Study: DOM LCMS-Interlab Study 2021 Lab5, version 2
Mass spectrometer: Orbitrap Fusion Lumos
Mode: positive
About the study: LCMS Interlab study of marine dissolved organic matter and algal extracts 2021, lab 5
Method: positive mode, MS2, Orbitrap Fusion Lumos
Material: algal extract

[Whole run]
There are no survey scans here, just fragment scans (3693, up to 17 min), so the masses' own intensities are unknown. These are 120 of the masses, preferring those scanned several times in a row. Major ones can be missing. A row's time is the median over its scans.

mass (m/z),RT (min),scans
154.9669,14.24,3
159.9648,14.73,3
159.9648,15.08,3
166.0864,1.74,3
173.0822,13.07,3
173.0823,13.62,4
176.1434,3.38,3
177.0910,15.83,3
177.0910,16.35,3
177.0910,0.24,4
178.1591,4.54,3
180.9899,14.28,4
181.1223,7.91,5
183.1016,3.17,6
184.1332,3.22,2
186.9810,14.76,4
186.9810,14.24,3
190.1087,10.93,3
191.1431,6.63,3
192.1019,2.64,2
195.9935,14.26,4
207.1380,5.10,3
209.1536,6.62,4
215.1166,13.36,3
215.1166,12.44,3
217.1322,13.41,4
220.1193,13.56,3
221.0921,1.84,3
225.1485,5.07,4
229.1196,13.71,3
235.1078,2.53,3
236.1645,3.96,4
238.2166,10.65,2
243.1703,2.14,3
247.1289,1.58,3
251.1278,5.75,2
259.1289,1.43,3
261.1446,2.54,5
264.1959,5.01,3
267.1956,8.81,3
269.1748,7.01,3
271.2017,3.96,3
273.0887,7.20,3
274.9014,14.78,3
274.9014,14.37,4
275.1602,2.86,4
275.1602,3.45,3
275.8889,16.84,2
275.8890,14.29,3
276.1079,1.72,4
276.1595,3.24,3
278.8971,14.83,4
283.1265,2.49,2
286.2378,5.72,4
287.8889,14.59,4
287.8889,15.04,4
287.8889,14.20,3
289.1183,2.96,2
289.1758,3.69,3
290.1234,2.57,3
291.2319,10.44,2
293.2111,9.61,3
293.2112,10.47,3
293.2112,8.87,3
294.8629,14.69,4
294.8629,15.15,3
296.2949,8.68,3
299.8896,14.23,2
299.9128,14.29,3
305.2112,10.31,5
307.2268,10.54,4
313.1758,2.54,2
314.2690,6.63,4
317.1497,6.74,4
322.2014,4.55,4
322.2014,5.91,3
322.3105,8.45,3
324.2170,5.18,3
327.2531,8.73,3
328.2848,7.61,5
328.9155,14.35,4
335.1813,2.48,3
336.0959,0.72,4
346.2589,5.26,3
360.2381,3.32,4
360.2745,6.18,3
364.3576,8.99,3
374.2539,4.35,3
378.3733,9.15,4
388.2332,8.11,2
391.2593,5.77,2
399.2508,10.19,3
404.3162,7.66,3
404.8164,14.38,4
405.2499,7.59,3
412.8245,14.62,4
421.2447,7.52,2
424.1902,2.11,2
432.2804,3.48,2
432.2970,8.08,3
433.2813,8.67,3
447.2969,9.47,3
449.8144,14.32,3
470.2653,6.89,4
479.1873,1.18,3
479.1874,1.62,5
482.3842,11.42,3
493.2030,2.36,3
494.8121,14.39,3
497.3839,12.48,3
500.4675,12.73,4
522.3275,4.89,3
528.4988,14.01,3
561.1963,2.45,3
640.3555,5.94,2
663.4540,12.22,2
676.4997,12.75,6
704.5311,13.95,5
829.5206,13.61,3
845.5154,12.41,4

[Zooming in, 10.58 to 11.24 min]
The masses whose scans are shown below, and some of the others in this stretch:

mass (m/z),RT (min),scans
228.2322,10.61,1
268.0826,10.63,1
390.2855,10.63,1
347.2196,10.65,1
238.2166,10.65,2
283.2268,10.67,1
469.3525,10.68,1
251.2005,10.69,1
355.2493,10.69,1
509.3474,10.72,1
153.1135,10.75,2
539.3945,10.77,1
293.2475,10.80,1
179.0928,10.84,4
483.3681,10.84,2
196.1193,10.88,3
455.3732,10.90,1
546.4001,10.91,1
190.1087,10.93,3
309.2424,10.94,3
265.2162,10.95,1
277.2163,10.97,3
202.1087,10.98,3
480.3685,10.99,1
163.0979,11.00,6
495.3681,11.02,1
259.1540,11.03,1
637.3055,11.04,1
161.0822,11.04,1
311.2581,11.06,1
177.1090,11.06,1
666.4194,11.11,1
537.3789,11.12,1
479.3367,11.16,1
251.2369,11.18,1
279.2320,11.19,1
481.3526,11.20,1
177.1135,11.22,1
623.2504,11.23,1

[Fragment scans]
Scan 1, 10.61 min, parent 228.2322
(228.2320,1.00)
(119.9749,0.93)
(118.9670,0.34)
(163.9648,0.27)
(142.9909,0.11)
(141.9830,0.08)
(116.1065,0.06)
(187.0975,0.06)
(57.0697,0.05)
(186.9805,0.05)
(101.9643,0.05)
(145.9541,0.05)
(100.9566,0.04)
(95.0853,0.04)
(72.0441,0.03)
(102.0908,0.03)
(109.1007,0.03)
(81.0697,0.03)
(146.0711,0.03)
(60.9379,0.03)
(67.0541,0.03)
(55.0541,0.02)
Reads as inorganic or metal-containing ion.

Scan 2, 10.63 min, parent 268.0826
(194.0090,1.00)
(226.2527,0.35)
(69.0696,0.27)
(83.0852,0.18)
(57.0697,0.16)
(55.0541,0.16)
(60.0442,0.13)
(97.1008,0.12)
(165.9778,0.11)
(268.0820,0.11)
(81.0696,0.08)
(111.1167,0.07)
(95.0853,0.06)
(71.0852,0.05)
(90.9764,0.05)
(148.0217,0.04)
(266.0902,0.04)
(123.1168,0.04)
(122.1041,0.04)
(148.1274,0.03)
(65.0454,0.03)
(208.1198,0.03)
Small ions: 83.0852 C6H11+, 69.0696 C5H9+, 60.0442 C2H6NO+, 57.0697 C4H9+, 55.0541 C4H7+.

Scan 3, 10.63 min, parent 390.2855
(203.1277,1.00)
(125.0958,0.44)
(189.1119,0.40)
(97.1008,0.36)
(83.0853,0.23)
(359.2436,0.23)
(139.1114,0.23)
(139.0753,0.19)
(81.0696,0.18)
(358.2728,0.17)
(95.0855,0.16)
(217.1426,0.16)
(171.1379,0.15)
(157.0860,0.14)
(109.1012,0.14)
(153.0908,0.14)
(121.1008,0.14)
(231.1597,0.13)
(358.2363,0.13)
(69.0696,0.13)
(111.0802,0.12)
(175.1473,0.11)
Losses from the precursor: CH5N to 359.2436. Likely formula C20H36O6 ([M+NH4]+, ion C20H40NO6+). This scan alone may not settle the call.

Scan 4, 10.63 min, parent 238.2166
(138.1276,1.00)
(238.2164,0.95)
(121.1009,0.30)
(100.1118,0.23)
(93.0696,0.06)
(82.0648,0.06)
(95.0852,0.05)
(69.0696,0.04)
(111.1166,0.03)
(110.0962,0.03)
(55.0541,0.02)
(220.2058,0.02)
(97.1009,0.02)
Likely formula C15H27NO ([M+H]+, ion C15H28NO+).

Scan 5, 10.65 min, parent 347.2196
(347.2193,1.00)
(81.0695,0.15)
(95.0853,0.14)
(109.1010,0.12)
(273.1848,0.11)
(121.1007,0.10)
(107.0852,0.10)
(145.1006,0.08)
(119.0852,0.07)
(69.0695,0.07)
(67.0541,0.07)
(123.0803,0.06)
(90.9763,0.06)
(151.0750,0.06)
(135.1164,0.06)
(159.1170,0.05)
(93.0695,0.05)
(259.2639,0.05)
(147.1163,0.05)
Likely formula C19H32O4 ([M+Na]+, ion C19H32NaO4+).

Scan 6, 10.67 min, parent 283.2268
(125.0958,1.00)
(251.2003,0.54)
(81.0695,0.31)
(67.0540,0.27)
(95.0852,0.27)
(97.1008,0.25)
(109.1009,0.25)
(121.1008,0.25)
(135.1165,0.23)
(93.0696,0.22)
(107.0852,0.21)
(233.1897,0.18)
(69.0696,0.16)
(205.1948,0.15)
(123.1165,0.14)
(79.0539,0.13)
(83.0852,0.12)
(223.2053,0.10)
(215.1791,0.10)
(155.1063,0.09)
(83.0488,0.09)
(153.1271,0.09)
Losses from the precursor: CH4O to 251.2003, C2H4O2 to 223.2053. A weak lead: FA 16:2;O methyl ester, C17H30O3, [M+H]+.

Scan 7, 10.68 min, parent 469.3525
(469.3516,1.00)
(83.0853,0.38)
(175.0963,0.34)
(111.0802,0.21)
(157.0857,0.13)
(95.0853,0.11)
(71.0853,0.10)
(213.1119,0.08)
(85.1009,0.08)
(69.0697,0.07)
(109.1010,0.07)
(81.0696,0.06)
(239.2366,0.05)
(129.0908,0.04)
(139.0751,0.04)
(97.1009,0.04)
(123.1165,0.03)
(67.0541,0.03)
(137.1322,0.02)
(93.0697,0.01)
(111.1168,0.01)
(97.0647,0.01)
Fragment formulas: 175.0963 C8H15O4+, 157.0857 C8H13O3+, 111.0802 C7H11O+, 95.0853 C7H11+, 83.0853 C6H11+, 71.0853 C5H11+. Best ion formula, uncertain: C27H49O6+.

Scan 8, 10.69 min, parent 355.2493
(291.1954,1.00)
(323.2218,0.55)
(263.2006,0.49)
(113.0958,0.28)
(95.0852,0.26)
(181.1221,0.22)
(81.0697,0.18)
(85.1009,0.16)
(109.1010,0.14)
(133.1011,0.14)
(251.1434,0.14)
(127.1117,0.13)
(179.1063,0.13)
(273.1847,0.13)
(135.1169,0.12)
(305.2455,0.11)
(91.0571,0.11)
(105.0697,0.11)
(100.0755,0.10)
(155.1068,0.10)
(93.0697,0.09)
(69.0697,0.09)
Fragment formulas: 323.2218 C19H31O4+, 291.1954 C18H27O3+, 263.2006 C17H27O2+. Likely formula C20H34O5 ([M+H]+, ion C20H35O5+).

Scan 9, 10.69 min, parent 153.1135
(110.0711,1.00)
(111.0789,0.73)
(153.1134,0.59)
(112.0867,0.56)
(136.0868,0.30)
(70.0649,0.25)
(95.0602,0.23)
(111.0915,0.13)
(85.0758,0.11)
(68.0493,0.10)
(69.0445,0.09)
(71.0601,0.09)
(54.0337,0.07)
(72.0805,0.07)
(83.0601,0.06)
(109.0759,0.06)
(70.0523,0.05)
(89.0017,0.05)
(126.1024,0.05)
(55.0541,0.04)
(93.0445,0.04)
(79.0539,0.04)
Ion formula C7H13N4+; adduct and structure open.

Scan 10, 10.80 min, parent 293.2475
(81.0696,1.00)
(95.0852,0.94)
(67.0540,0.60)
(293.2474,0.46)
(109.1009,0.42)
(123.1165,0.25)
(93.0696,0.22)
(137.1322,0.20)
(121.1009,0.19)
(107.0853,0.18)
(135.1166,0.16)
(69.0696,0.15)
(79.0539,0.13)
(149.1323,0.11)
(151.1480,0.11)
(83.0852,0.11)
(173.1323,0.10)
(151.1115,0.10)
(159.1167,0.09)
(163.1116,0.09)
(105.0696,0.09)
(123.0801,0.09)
A weak lead: FA 18:3 methyl ester, C19H32O2, [M+H]+.

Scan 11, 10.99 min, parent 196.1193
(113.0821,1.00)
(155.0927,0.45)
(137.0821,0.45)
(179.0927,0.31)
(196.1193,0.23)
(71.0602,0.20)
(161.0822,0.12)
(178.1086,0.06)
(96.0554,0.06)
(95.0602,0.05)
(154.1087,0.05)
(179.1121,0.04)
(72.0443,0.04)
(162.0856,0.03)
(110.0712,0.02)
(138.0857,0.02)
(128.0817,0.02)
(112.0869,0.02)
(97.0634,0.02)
Ion formula C8H14N5O+; adduct and structure open.

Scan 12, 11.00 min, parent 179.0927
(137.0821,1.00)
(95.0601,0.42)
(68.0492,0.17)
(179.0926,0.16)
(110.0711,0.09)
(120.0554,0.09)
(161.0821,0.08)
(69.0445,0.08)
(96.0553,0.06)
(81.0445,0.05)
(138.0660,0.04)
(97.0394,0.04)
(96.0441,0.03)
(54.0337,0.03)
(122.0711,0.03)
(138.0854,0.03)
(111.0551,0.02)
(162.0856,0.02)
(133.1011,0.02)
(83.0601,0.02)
Ion formula C8H11N4O+; adduct and structure open.

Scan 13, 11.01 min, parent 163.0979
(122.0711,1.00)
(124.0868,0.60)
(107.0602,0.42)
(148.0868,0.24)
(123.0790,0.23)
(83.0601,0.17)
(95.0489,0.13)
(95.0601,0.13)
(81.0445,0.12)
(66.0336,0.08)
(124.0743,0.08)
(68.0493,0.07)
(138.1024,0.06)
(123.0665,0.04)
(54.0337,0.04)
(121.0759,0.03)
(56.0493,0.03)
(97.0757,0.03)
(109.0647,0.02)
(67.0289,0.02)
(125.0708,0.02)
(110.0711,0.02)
Ion formula C8H11N4+; adduct and structure open.

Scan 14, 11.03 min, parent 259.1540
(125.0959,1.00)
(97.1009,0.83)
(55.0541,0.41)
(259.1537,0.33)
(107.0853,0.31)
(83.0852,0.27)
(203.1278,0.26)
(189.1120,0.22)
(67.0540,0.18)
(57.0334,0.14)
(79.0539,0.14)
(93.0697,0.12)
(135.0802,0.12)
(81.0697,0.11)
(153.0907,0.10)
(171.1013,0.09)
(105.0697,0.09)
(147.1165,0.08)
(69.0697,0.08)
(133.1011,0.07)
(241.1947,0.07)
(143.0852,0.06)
Fragments: 125.0959 C8H13O+, 107.0853 C8H11+, 97.1009 C7H13+, 55.0541 C4H7+. Ion formula C13H23O5+; adduct and structure open.

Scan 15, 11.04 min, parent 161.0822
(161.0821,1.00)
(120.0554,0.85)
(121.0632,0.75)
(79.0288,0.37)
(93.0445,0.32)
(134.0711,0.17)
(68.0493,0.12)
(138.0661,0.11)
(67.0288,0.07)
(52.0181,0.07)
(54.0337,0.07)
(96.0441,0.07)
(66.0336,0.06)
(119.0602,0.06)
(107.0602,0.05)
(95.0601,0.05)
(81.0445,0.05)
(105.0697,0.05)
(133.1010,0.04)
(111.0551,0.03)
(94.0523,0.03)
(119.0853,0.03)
Peaks explained: 134.0711 C7H8N3+, 120.0554 C6H6N3+, 93.0445 C5H5N2+, 79.0288 C4H3N2+, 68.0493 C4H6N+, 67.0288 C3H3N2+. Ion formula C8H9N4+; adduct and structure open.

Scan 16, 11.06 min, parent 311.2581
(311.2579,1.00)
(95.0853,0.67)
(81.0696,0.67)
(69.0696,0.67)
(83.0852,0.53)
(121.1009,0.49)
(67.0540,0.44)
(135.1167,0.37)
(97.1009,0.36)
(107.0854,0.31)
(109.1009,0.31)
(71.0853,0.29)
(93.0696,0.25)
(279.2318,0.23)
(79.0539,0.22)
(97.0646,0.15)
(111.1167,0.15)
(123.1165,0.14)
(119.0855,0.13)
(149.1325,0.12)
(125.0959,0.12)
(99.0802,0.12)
Assigned ions: 95.0853 C7H11+, 81.0696 C6H9+, 69.0696 C5H9+. Ion formula C19H35O3+; adduct and structure open. Likely class: Glycerolipids.

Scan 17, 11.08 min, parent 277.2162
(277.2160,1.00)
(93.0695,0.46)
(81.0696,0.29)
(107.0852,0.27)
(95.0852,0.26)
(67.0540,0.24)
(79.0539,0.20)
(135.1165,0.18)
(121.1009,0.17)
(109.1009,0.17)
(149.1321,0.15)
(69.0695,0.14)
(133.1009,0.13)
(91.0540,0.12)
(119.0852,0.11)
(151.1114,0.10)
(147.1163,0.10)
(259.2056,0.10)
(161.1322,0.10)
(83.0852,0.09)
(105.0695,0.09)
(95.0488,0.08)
Assigned ions: 107.0852 C8H11+, 95.0852 C7H11+, 93.0695 C7H9+, 81.0696 C6H9+. Ion formula C18H29O2+; adduct and structure open.

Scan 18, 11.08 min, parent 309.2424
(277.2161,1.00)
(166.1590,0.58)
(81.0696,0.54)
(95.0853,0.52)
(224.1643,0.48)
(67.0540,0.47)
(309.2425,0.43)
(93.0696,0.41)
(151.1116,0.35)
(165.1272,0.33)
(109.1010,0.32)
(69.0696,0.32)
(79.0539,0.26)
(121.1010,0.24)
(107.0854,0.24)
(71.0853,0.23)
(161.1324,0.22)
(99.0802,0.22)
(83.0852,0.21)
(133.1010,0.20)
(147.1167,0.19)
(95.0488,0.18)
Ion formula C19H33O3+; adduct and structure open. Likely class: Fatty Acyls.

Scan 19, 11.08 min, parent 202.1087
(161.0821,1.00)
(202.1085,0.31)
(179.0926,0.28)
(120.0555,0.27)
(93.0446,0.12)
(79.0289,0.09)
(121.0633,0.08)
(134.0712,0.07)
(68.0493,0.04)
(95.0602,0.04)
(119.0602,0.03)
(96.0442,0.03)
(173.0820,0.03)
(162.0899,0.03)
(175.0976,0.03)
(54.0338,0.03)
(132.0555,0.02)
Fragment formulas: 161.0821 C8H9N4+, 120.0555 C6H6N3+, 93.0446 C5H5N2+, 79.0289 C4H3N2+. Ion formula C10H12N5+; adduct and structure open.

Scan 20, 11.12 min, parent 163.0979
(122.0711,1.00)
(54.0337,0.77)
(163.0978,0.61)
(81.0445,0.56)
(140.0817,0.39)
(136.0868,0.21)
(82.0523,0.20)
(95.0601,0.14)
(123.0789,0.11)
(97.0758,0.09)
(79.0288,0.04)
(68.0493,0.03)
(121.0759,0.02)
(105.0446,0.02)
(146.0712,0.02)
Ion formula C8H11N4+; adduct and structure open.

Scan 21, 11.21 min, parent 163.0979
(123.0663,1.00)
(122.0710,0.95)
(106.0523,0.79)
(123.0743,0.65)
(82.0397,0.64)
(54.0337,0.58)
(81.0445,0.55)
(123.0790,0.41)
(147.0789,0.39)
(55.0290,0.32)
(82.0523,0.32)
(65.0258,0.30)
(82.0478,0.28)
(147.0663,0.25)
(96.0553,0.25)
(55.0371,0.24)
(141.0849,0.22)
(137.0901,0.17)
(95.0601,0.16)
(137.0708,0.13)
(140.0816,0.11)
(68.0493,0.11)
Ion formula C8H11N4+; adduct and structure open.

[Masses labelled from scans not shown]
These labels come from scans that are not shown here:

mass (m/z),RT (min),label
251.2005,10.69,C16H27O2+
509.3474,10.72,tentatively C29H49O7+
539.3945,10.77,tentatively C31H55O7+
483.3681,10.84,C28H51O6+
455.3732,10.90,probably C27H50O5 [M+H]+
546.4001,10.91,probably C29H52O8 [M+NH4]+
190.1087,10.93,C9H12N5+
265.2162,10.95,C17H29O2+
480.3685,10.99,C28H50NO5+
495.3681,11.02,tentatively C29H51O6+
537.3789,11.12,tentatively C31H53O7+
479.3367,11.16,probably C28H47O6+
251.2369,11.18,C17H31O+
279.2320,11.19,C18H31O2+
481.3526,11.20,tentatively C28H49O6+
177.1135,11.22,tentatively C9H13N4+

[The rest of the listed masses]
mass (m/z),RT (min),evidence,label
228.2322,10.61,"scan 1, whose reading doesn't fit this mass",unlabelled
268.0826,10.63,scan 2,unlabelled
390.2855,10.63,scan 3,probably C20H36O6 [M+NH4]+
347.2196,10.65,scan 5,probably C19H32O4 [M+Na]+
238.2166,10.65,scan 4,probably C15H27NO [M+H]+
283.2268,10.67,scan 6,"tentatively FA 16:2;O methyl ester, C17H30O3 [M+H]+"
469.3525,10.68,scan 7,tentatively C27H49O6+
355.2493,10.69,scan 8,probably C20H34O5 [M+H]+
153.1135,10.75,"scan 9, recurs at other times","C7H13N4+ (perhaps background, or a peak's tail)"
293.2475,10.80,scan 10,"tentatively FA 18:3 methyl ester, C19H32O2 [M+H]+"
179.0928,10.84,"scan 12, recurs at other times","C8H11N4O+ (perhaps background, or a peak's tail)"
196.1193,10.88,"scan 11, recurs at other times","C8H14N5O+ (perhaps background, or a peak's tail)"
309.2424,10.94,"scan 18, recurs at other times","C19H33O3+ (perhaps background, or a peak's tail)"
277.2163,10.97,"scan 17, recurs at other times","C18H29O2+ (perhaps background, or a peak's tail)"
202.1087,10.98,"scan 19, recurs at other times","C10H12N5+ (perhaps background, or a peak's tail)"
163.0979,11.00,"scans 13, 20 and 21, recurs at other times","C8H11N4+ (perhaps background, or a peak's tail)"
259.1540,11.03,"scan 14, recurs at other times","C13H23O5+ (perhaps background, or a peak's tail)"
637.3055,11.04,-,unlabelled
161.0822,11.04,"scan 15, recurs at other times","C8H9N4+ (perhaps background, or a peak's tail)"
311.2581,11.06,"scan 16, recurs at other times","C19H35O3+ (perhaps background, or a peak's tail)"
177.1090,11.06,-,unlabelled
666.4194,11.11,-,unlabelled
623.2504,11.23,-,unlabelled